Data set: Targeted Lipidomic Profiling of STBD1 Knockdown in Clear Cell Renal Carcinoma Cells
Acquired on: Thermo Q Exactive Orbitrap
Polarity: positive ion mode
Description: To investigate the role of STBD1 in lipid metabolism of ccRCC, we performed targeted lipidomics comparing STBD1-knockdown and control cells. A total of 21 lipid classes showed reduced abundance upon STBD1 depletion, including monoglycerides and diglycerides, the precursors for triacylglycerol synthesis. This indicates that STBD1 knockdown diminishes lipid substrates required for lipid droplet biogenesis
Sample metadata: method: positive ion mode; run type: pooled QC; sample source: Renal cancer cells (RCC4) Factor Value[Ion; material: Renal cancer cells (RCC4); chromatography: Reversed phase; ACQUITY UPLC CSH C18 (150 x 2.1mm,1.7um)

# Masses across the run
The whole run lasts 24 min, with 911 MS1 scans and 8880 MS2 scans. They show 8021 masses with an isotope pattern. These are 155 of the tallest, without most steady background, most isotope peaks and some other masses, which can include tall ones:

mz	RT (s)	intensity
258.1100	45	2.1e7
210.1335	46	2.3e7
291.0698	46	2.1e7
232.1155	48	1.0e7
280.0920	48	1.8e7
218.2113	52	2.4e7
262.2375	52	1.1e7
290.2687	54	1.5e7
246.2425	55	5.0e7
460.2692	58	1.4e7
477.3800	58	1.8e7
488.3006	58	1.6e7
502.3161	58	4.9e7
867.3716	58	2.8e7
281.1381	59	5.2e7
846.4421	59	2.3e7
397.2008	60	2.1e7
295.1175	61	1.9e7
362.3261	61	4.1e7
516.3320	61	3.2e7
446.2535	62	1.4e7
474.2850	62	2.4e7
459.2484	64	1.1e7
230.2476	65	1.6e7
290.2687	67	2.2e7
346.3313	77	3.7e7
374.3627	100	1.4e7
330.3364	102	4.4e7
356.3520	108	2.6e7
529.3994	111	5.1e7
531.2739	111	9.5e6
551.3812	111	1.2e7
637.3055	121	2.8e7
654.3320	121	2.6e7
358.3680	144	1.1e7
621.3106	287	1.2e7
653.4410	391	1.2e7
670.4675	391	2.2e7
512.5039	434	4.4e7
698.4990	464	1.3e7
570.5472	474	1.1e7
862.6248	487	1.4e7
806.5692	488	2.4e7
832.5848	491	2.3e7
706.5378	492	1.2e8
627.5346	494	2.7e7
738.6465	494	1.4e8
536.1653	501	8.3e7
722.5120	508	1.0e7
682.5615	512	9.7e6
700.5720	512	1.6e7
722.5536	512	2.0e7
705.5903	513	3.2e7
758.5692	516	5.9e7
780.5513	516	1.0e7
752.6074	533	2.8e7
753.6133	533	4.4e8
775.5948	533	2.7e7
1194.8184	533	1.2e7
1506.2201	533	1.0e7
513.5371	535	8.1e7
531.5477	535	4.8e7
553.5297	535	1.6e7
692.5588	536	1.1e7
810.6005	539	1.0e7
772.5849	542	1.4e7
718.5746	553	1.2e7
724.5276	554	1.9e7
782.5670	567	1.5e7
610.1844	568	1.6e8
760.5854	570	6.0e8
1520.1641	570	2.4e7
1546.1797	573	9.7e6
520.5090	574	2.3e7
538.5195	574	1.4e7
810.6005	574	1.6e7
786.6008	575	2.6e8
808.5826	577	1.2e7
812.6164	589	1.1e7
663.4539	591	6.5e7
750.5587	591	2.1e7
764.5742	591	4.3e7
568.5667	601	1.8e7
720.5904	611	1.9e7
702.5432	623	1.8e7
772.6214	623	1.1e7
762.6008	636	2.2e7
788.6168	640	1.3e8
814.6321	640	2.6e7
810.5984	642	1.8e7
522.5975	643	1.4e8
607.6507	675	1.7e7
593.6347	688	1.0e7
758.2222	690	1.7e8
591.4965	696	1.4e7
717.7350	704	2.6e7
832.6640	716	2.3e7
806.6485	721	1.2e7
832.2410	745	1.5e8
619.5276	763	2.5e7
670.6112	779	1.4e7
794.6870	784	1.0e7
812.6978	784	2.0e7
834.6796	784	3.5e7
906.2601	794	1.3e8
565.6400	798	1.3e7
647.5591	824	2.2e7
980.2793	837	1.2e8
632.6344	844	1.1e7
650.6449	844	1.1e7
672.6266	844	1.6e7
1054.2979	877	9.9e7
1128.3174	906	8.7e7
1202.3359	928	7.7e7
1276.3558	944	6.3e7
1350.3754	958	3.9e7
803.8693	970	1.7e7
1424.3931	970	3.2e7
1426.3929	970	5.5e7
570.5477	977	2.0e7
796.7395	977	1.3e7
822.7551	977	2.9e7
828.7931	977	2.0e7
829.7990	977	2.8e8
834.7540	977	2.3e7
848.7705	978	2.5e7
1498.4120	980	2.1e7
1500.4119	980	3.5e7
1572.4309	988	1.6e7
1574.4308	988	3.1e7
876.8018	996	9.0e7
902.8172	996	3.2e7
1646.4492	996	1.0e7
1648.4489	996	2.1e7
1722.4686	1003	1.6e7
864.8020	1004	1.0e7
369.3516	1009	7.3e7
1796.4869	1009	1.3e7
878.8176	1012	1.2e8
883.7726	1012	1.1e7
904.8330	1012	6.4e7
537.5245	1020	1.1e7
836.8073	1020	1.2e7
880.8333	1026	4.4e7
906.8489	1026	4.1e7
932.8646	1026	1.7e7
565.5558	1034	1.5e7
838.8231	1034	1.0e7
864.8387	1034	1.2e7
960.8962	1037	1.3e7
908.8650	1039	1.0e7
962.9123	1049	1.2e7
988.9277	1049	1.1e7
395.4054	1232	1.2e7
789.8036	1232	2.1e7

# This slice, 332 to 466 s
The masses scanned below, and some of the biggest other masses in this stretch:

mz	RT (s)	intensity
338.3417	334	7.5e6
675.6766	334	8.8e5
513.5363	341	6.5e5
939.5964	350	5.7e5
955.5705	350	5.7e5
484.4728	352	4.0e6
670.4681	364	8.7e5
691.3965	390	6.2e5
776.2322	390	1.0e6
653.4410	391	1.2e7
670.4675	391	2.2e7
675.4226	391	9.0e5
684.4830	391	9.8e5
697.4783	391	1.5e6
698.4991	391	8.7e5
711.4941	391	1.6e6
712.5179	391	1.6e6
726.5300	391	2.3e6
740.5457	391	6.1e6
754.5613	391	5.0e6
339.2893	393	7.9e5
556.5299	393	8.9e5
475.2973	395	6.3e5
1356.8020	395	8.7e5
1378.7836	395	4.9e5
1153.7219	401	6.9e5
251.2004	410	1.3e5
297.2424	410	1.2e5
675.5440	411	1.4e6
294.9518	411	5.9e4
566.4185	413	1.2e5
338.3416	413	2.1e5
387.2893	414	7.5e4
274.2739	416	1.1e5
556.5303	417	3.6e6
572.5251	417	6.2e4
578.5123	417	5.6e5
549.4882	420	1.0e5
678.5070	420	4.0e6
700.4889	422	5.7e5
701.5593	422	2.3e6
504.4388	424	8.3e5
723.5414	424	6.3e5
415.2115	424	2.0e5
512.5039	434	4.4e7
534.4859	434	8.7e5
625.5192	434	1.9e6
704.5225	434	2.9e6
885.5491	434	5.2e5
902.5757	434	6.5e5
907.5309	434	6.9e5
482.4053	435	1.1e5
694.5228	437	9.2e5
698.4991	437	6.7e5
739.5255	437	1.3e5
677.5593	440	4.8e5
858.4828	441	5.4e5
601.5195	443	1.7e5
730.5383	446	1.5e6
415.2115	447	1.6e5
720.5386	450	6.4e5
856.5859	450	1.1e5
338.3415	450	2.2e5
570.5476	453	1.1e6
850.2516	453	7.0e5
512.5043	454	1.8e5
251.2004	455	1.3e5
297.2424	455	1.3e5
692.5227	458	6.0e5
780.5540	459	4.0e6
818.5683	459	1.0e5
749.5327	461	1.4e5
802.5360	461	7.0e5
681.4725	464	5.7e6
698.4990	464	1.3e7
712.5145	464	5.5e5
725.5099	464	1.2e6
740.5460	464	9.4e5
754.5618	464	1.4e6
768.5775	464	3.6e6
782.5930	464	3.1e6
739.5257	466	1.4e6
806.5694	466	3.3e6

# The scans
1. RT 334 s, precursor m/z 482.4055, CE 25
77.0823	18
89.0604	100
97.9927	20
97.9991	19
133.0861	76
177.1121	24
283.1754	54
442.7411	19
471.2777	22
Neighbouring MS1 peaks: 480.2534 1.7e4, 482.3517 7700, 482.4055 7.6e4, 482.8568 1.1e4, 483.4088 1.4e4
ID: Ion C25H56NO7+, likely [M+NH4]+ of C25H52O7; structure open. Estimated probability 0.92. Class: Organooxygen compounds. A better scan would help confirm this.

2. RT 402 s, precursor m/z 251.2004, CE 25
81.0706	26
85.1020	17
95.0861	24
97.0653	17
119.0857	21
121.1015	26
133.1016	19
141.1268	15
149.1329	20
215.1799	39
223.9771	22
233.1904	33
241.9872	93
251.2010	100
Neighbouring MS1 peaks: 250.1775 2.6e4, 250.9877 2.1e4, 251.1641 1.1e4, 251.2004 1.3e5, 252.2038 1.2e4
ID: Composition C16H27O2+; not identified further. Estimated probability 0.91.
Annotated peaks:
251.2010 C16H27O2+ (precursor)
233.1904 C16H25O+ (loss of H2O)
215.1799 C16H23+ (loss of 2 H2O)
149.1329 C11H17+
133.1016 C10H13+
121.1015 C9H13+
119.0857 C9H11+
97.0653 C6H9O+
95.0861 C7H11+
85.1020 C6H13+
81.0706 C6H9+

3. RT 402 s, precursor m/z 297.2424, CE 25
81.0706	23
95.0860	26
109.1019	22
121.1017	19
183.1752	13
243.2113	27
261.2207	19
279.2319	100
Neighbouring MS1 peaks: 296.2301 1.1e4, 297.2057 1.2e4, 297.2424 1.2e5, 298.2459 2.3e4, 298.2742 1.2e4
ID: Composition C18H33O3+; not identified further. Estimated probability 1.00.
Annotated peaks:
243.2113 C18H27+ (loss of 3 H2O)
183.1752 C12H23O+
121.1017 C9H13+
109.1019 C8H13+
95.0860 C7H11+
81.0706 C6H9+

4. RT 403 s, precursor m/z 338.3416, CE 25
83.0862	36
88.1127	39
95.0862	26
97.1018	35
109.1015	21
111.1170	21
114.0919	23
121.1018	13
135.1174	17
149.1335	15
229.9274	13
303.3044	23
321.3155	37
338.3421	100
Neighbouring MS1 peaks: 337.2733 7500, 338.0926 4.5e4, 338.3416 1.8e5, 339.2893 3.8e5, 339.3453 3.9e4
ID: Ion C22H44NO+, likely [M+H]+ of C22H43NO; structure open. Estimated probability 0.91. Class: Fatty Acyls.
Annotated peaks:
338.3421 C22H44NO+ (precursor)
149.1335 C11H17+
135.1174 C10H15+
121.1018 C9H13+
114.0919 C6H12NO+
111.1170 C8H15+
109.1015 C8H13+
97.1018 C7H13+
95.0862 C7H11+
88.1127 C5H14N+
83.0862 C6H11+

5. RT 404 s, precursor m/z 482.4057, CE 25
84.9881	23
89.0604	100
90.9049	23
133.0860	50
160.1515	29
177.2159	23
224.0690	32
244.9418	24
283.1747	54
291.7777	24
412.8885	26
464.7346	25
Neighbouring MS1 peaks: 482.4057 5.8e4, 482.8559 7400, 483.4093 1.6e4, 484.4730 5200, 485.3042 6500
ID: Composition C25H56NO7+; not identified further. A better scan would help confirm this.

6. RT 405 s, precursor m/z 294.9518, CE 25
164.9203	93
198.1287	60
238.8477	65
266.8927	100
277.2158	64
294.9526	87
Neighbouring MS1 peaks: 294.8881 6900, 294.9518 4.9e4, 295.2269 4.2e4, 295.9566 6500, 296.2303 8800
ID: Likely inorganic or metal-containing ion. Estimated probability 0.65. The spectrum may be mixed.

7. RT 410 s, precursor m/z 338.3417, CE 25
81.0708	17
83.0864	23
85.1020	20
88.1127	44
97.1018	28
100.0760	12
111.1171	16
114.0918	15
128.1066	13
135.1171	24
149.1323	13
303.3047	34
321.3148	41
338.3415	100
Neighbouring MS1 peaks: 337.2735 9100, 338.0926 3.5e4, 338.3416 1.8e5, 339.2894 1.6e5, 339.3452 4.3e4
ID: Ion C22H44NO+, likely [M+H]+ of C22H43NO; structure open. Estimated probability 0.89. Class: Fatty Acyls.
Annotated peaks:
338.3415 C22H44NO+ (precursor)
149.1323 C11H17+
135.1171 C10H15+
128.1066 C7H14NO+
114.0918 C6H12NO+
111.1171 C8H15+
100.0760 C5H10NO+
97.1018 C7H13+
88.1127 C5H14N+
85.1020 C6H13+
83.0864 C6H11+
81.0708 C6H9+

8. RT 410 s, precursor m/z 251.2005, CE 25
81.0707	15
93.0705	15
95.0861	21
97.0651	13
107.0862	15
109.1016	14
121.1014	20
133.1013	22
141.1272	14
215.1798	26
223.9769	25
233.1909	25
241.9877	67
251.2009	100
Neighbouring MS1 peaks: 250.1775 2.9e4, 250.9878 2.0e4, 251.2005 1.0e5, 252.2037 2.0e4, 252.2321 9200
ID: Composition C16H27O2+; not identified further. Estimated probability 0.91.
Annotated peaks:
251.2009 C16H27O2+ (precursor)
233.1909 C16H25O+ (loss of H2O)
215.1798 C16H23+ (loss of 2 H2O)
141.1272 C9H17O+
133.1013 C10H13+
121.1014 C9H13+
109.1016 C8H13+
107.0862 C8H11+
97.0651 C6H9O+
95.0861 C7H11+
93.0705 C7H9+
81.0707 C6H9+

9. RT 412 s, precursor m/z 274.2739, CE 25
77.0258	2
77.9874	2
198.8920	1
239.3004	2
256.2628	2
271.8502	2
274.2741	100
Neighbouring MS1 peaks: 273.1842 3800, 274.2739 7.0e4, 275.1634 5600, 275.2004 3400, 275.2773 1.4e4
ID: Best ion formula, uncertain: C16H36NO2+. A better scan would help confirm this.

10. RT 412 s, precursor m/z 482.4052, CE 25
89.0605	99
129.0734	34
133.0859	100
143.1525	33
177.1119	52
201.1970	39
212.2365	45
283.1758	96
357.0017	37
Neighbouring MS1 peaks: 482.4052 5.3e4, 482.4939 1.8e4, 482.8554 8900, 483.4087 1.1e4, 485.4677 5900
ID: Ion C25H56NO7+, likely [M+NH4]+ of C25H52O7; structure open. Estimated probability 0.91. Class: Organooxygen compounds. A better scan would help confirm this.
Annotated peaks:
283.1758 C12H27O7+
Chance of each structure for C25H52O7 [M+NH4]+:
CCCCCCCCCCCCCOCCOCCOCCOCCOCCOCCO (0.23)
CCCCCCCCCCCC(C)OCCOCCOCCOCCOCCOCCO (in silico) (0.05)
something else (0.72)

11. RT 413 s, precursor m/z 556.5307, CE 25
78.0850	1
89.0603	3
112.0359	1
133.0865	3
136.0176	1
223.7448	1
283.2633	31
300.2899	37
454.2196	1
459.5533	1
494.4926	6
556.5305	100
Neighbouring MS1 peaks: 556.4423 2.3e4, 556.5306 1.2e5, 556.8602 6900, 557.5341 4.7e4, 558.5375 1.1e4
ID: Best ion formula, uncertain: C34H70NO4+.

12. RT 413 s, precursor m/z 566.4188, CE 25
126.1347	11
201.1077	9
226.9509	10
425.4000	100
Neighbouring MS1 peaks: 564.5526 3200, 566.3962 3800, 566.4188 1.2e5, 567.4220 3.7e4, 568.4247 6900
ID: Composition C29H61NO7P+; not identified further. Estimated probability 0.98. Class: Glycerophospholipids.
Annotated peaks:
425.4000 C27H53O3+

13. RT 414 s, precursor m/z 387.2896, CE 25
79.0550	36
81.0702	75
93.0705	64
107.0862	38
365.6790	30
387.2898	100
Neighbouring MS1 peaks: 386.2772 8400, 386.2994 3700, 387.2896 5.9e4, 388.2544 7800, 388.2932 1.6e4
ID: Composition C25H39O3+; not identified further. Estimated probability 0.97.
Annotated peaks:
387.2898 C25H39O3+ (precursor)
107.0862 C8H11+
93.0705 C7H9+
81.0702 C6H9+
79.0550 C6H7+

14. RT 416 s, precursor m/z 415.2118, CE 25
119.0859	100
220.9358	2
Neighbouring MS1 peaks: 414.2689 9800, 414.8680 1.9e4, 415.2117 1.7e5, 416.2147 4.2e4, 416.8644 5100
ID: Best ion formula, uncertain: C24H31O6+. Estimated probability 0.86.
Annotated peaks:
119.0859 C9H11+
Chance of each structure:
Schizandrin, COc1cc2c(c(OC)c1OC)-c1c(cc(OC)c(OC)c1OC)CC(C)(O)C(C)C2 as [M+H-H2O]+ (0.30)
CCc1ccc(C2OC3COC(c4ccc(CC)cc4)OC3C(C(O)CO)O2)cc1 as [M+H]+ (0.03)
something else (0.67)

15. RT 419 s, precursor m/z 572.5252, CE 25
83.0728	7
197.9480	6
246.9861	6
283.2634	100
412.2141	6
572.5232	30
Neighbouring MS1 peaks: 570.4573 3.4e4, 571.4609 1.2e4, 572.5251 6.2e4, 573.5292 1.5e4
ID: Best ion formula, uncertain: C34H70NO5+.

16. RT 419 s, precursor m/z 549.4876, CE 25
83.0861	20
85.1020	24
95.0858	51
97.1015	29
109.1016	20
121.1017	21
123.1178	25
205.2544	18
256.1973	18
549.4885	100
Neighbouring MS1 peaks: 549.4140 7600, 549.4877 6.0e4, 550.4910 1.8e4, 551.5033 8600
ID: Best ion formula, uncertain: C35H65O4+. Estimated probability 0.73.
Annotated peaks:
549.4885 C35H65O4+ (precursor)
123.1178 C9H15+
121.1017 C9H13+
109.1016 C8H13+
97.1015 C7H13+
95.0858 C7H11+
85.1020 C6H13+
83.0861 C6H11+

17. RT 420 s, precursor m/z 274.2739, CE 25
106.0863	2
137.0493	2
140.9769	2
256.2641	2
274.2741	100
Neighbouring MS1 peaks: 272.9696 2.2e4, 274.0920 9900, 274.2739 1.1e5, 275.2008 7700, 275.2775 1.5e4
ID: Composition C16H36NO2+; not identified further. Estimated probability 1.00.
Annotated peaks:
274.2741 C16H36NO2+ (precursor)
256.2641 C16H34NO+ (loss of H2O)
106.0863 C4H12NO2+

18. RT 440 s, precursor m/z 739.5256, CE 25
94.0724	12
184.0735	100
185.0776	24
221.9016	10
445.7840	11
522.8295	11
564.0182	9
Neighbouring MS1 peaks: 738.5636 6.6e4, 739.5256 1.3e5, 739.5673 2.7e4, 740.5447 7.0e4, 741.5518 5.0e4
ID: Formula candidates: C44H71N2O7+, score 0.10.

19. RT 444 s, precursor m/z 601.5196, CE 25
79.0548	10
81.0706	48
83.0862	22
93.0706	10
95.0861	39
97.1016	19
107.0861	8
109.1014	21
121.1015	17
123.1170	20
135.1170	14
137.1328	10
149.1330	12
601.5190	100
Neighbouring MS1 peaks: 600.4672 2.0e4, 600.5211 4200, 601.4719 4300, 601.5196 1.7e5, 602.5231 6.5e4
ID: Composition C39H69O4+; not identified further. Estimated probability 1.00. Class: Glycerolipids.
Annotated peaks:
601.5190 C39H69O4+ (precursor)
149.1330 C11H17+
137.1328 C10H17+
135.1170 C10H15+
123.1170 C9H15+
121.1015 C9H13+
109.1014 C8H13+
107.0861 C8H11+
97.1016 C7H13+
95.0861 C7H11+
93.0706 C7H9+
83.0862 C6H11+
81.0706 C6H9+
79.0548 C6H7+

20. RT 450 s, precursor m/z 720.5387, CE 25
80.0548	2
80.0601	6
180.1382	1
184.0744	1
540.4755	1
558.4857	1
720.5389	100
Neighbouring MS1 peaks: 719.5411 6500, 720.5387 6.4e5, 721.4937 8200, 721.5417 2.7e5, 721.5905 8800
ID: Best ion formula, uncertain: C40H75NNaO8+. This ion alone may not settle the call. Estimated probability 0.80.
Annotated peaks:
720.5389 C40H75NNaO8+ (precursor)
180.1382 C11H18NO+

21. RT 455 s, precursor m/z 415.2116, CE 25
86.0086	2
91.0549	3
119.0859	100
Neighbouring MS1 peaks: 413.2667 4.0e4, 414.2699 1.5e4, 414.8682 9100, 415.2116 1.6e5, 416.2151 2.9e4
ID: Best ion formula, uncertain: C24H31O6+. Estimated probability 0.82.
Annotated peaks:
119.0859 C9H11+
Chance of each structure:
Schizandrin, COc1cc2c(c(OC)c1OC)-c1c(cc(OC)c(OC)c1OC)CC(C)(O)C(C)C2 as [M+H-H2O]+ (0.31)
CCc1ccc(C2OC3COC(c4ccc(CC)cc4)OC3C(C(O)CO)O2)cc1 as [M+H]+ (0.04)
something else (0.65)

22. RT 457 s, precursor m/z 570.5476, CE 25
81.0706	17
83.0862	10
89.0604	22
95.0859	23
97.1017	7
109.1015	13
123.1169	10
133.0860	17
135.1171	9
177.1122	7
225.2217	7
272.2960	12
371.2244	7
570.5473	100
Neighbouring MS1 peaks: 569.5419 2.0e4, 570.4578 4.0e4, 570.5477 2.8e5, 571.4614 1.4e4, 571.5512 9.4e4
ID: Low-mass fragments fit 135.1171 C10H15+, 123.1169 C9H15+, 109.1015 C8H13+, 97.1017 C7H13+, 95.0859 C7H11+, 89.0604 C4H9O2+, 83.0862 C6H11+, 81.0706 C6H9+.

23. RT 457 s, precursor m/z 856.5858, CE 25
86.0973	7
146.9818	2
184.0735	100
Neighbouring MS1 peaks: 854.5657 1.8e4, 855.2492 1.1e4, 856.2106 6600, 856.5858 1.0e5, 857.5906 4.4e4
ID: Probably PC 42:8;O, C50H84NO9P, as [M+H-H2O]+. Estimated probability 0.81.
Annotated peaks:
184.0735 C5H15NO4P+
86.0973 C5H12N+

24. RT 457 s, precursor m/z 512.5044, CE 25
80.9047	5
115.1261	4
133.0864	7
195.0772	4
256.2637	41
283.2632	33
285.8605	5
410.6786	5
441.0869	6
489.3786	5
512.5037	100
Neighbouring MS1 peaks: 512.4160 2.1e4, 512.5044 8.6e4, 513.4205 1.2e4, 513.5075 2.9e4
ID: Composition C32H66NO3+; not identified further. A better scan would help confirm this.

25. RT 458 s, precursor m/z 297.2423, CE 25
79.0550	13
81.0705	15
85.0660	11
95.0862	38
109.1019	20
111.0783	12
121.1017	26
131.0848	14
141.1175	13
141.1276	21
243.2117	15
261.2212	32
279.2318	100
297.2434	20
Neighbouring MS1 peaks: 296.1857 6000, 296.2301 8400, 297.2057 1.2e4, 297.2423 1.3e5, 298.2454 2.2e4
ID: Composition C18H33O3+; not identified further. A better scan would help confirm this.

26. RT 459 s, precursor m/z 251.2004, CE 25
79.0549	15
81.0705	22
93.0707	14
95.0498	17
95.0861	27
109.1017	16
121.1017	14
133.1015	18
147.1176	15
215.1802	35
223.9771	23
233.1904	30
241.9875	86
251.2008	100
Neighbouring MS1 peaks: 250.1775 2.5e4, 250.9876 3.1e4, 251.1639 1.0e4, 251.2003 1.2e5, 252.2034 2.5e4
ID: Composition C16H27O2+; not identified further. Estimated probability 0.91.
Annotated peaks:
251.2008 C16H27O2+ (precursor)
233.1904 C16H25O+ (loss of H2O)
215.1802 C16H23+ (loss of 2 H2O)
147.1176 C11H15+
133.1015 C10H13+
121.1017 C9H13+
109.1017 C8H13+
95.0861 C7H11+
95.0498 C6H7O+
93.0707 C7H9+
81.0705 C6H9+
79.0549 C6H7+

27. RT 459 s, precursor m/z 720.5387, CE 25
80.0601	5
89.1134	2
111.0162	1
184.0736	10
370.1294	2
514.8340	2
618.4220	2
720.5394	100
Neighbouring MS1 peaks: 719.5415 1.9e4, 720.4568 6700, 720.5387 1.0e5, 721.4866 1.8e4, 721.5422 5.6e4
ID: Formula candidates: C40H75NNaO8+, score 0.34.

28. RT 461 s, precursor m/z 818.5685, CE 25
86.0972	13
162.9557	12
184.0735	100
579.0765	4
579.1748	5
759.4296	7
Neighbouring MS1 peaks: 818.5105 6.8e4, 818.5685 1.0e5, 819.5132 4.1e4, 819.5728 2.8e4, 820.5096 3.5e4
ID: Composition C47H81NO8P+; not identified further. Estimated probability 0.94. Class: Glycerophospholipids.
Annotated peaks:
184.0735 C5H15NO4P+
86.0972 C5H12N+

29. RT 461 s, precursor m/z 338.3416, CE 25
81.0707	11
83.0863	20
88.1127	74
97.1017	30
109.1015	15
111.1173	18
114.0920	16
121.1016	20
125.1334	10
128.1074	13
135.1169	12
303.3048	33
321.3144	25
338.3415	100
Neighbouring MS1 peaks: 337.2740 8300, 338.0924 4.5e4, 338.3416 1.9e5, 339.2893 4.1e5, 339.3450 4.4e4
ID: Probably FA 22:1 amide, C22H43NO, as [M+H]+. Estimated probability 0.83.
Annotated peaks:
338.3415 C22H44NO+ (precursor)
135.1169 C10H15+
128.1074 C7H14NO+
125.1334 C9H17+
121.1016 C9H13+
114.0920 C6H12NO+
111.1173 C8H15+
109.1015 C8H13+
97.1017 C7H13+
88.1127 C5H14N+
83.0863 C6H11+
81.0707 C6H9+

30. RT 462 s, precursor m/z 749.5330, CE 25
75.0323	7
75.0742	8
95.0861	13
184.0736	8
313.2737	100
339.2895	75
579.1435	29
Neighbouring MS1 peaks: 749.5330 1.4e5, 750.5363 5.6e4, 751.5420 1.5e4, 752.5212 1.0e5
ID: Best ion formula, uncertain: C40H78O10P+.

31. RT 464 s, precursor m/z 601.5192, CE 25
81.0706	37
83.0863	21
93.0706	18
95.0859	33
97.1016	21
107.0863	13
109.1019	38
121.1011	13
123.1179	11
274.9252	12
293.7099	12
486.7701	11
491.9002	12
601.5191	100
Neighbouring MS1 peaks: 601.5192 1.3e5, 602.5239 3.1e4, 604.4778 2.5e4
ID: Best ion formula, uncertain: C39H69O4+.
Annotated peaks:
601.5191 C39H69O4+ (precursor)
123.1179 C9H15+
121.1011 C9H13+
109.1019 C8H13+
107.0863 C8H11+
97.1016 C7H13+
95.0859 C7H11+
93.0706 C7H9+
83.0863 C6H11+
81.0706 C6H9+

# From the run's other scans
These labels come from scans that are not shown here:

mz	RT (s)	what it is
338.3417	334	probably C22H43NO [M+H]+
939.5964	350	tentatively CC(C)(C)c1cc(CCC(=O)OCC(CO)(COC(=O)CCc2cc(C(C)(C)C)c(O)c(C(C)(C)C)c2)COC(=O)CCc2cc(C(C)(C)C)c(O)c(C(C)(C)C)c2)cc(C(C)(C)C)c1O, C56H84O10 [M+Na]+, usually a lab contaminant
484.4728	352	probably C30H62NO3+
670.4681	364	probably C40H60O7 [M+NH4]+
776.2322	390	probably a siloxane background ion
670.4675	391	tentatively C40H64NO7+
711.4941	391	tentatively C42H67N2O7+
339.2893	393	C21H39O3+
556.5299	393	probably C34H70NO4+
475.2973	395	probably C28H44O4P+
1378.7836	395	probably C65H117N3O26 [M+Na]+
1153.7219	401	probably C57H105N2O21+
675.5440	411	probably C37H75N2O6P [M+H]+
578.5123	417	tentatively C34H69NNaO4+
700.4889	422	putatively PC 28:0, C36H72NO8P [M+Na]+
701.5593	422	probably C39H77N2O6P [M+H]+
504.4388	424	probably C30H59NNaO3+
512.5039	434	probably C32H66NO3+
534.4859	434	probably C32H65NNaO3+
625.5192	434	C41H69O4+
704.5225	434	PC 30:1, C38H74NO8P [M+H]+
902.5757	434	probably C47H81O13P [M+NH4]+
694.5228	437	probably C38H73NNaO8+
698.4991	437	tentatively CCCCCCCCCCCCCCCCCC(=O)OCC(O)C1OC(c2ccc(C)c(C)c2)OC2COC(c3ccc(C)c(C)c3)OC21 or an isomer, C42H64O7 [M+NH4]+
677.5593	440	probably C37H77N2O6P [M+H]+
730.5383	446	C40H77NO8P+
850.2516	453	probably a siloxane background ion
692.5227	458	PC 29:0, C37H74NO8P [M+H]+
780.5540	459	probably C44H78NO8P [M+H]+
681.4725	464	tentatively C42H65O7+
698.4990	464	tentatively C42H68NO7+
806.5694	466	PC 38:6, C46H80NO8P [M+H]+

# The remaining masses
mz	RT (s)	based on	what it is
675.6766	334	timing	probably [2M+H]+ of the molecule that gives 338.3417 (C22H43NO)
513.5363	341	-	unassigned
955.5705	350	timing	probably [M+K]+ of the molecule that gives 939.5964 (C56H84O10), usually a lab contaminant
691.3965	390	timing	probably [M+K]+ of the molecule that gives 670.4675 (tentatively C40H60O7)
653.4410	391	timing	probably [M+H]+ of the molecule that gives 670.4675 (tentatively C40H60O7)
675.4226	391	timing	probably [M+Na]+ of the molecule that gives 670.4675 (tentatively C40H60O7)
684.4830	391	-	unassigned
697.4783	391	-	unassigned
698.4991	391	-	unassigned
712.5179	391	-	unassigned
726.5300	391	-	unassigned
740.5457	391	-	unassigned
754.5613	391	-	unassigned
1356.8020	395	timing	probably [M+H]+ of the molecule that gives 1378.7836 (C65H117N3O26)
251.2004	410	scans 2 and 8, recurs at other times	C16H27O2+ (perhaps background, or a peak's tail)
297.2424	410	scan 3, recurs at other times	C18H33O3+ (perhaps background, or a peak's tail)
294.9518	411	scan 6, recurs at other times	probably an inorganic or metal-containing ion (perhaps background, or a peak's tail)
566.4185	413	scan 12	C29H61NO7P+
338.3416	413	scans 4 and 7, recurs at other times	probably C22H43NO [M+H]+ (perhaps background, or a peak's tail)
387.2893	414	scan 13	C25H39O3+
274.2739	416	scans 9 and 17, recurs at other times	tentatively C16H36NO2+ (perhaps background, or a peak's tail)
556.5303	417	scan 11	tentatively C34H70NO4+
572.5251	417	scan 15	tentatively C34H70NO5+
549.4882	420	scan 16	tentatively C35H65O4+
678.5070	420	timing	probably [M+H]+ of the molecule that gives 700.4889 (putatively PC 28:0)
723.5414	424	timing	probably [M+Na]+ of the molecule that gives 701.5593 (C39H77N2O6P)
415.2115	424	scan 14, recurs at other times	tentatively C24H31O6+ (perhaps background, or a peak's tail)
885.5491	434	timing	probably [M+H]+ of the molecule that gives 902.5757 (C47H81O13P)
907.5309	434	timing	probably [M+Na]+ of the molecule that gives 902.5757 (C47H81O13P)
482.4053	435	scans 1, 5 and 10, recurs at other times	probably C25H52O7 [M+NH4]+ (perhaps background, or a peak's tail)
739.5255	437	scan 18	unassigned
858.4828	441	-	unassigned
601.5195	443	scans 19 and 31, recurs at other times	C39H69O4+ (perhaps background, or a peak's tail)
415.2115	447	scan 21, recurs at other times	tentatively C24H31O6+ (perhaps background, or a peak's tail)
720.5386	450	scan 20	tentatively C40H75NNaO8+
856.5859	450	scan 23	likely PC 42:8;O, C50H84NO9P [M+H-H2O]+
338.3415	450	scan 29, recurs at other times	likely FA 22:1 amide, C22H43NO [M+H]+, usually a lab contaminant (perhaps background, or a peak's tail)
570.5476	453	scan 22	unassigned
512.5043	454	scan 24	probably C32H66NO3+
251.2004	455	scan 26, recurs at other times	C16H27O2+ (perhaps background, or a peak's tail)
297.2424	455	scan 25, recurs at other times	probably C18H33O3+ (perhaps background, or a peak's tail)
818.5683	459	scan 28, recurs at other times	C47H81NO8P+ (perhaps background, or a peak's tail)
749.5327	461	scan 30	tentatively C40H78O10P+
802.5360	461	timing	probably [M+Na]+ of the molecule that gives 780.5540 (C44H78NO8P)
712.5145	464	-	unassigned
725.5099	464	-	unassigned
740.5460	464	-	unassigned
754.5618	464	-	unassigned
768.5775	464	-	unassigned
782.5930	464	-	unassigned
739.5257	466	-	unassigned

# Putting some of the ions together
- At 334 s, 2 masses probably come from one molecule, C22H43NO: 338.3417 [M+H]+ and 675.6766 [2M+H]+.
- At 350 s, 2 masses probably come from one molecule, tentatively CC(C)(C)c1cc(CCC(=O)OCC(CO)(COC(=O)CCc2cc(C(C)(C)C)c(O)c(C(C)(C)C)c2)COC(=O)CCc2cc(C(C)(C)C)c(O)c(C(C)(C)C)c2)cc(C(C)(C)C)c1O (C56H84O10), usually a lab contaminant: 939.5964 [M+Na]+ and 955.5705 [M+K]+.
- At 391 s, 4 masses probably come from one molecule, C40H60O7: 670.4675 [M+NH4]+, 653.4410 [M+H]+, 675.4226 [M+Na]+ and 691.3965 [M+K]+.
- At 395 s, 2 masses probably come from one molecule, C65H117N3O26: 1378.7836 [M+Na]+ and 1356.8020 [M+H]+.
- At 422 s, 2 masses probably come from one molecule, putatively PC 28:0 (C36H72NO8P): 700.4889 [M+Na]+ and 678.5070 [M+H]+.
- At 422 s, 2 masses probably come from one molecule, C39H77N2O6P: 701.5593 [M+H]+ and 723.5414 [M+Na]+.
- At 434 s, 3 masses probably come from one molecule, C47H81O13P: 902.5757 [M+NH4]+, 885.5491 [M+H]+ and 907.5309 [M+Na]+.
- At 459 s, 2 masses probably come from one molecule, C44H78NO8P: 780.5540 [M+H]+ and 802.5360 [M+Na]+.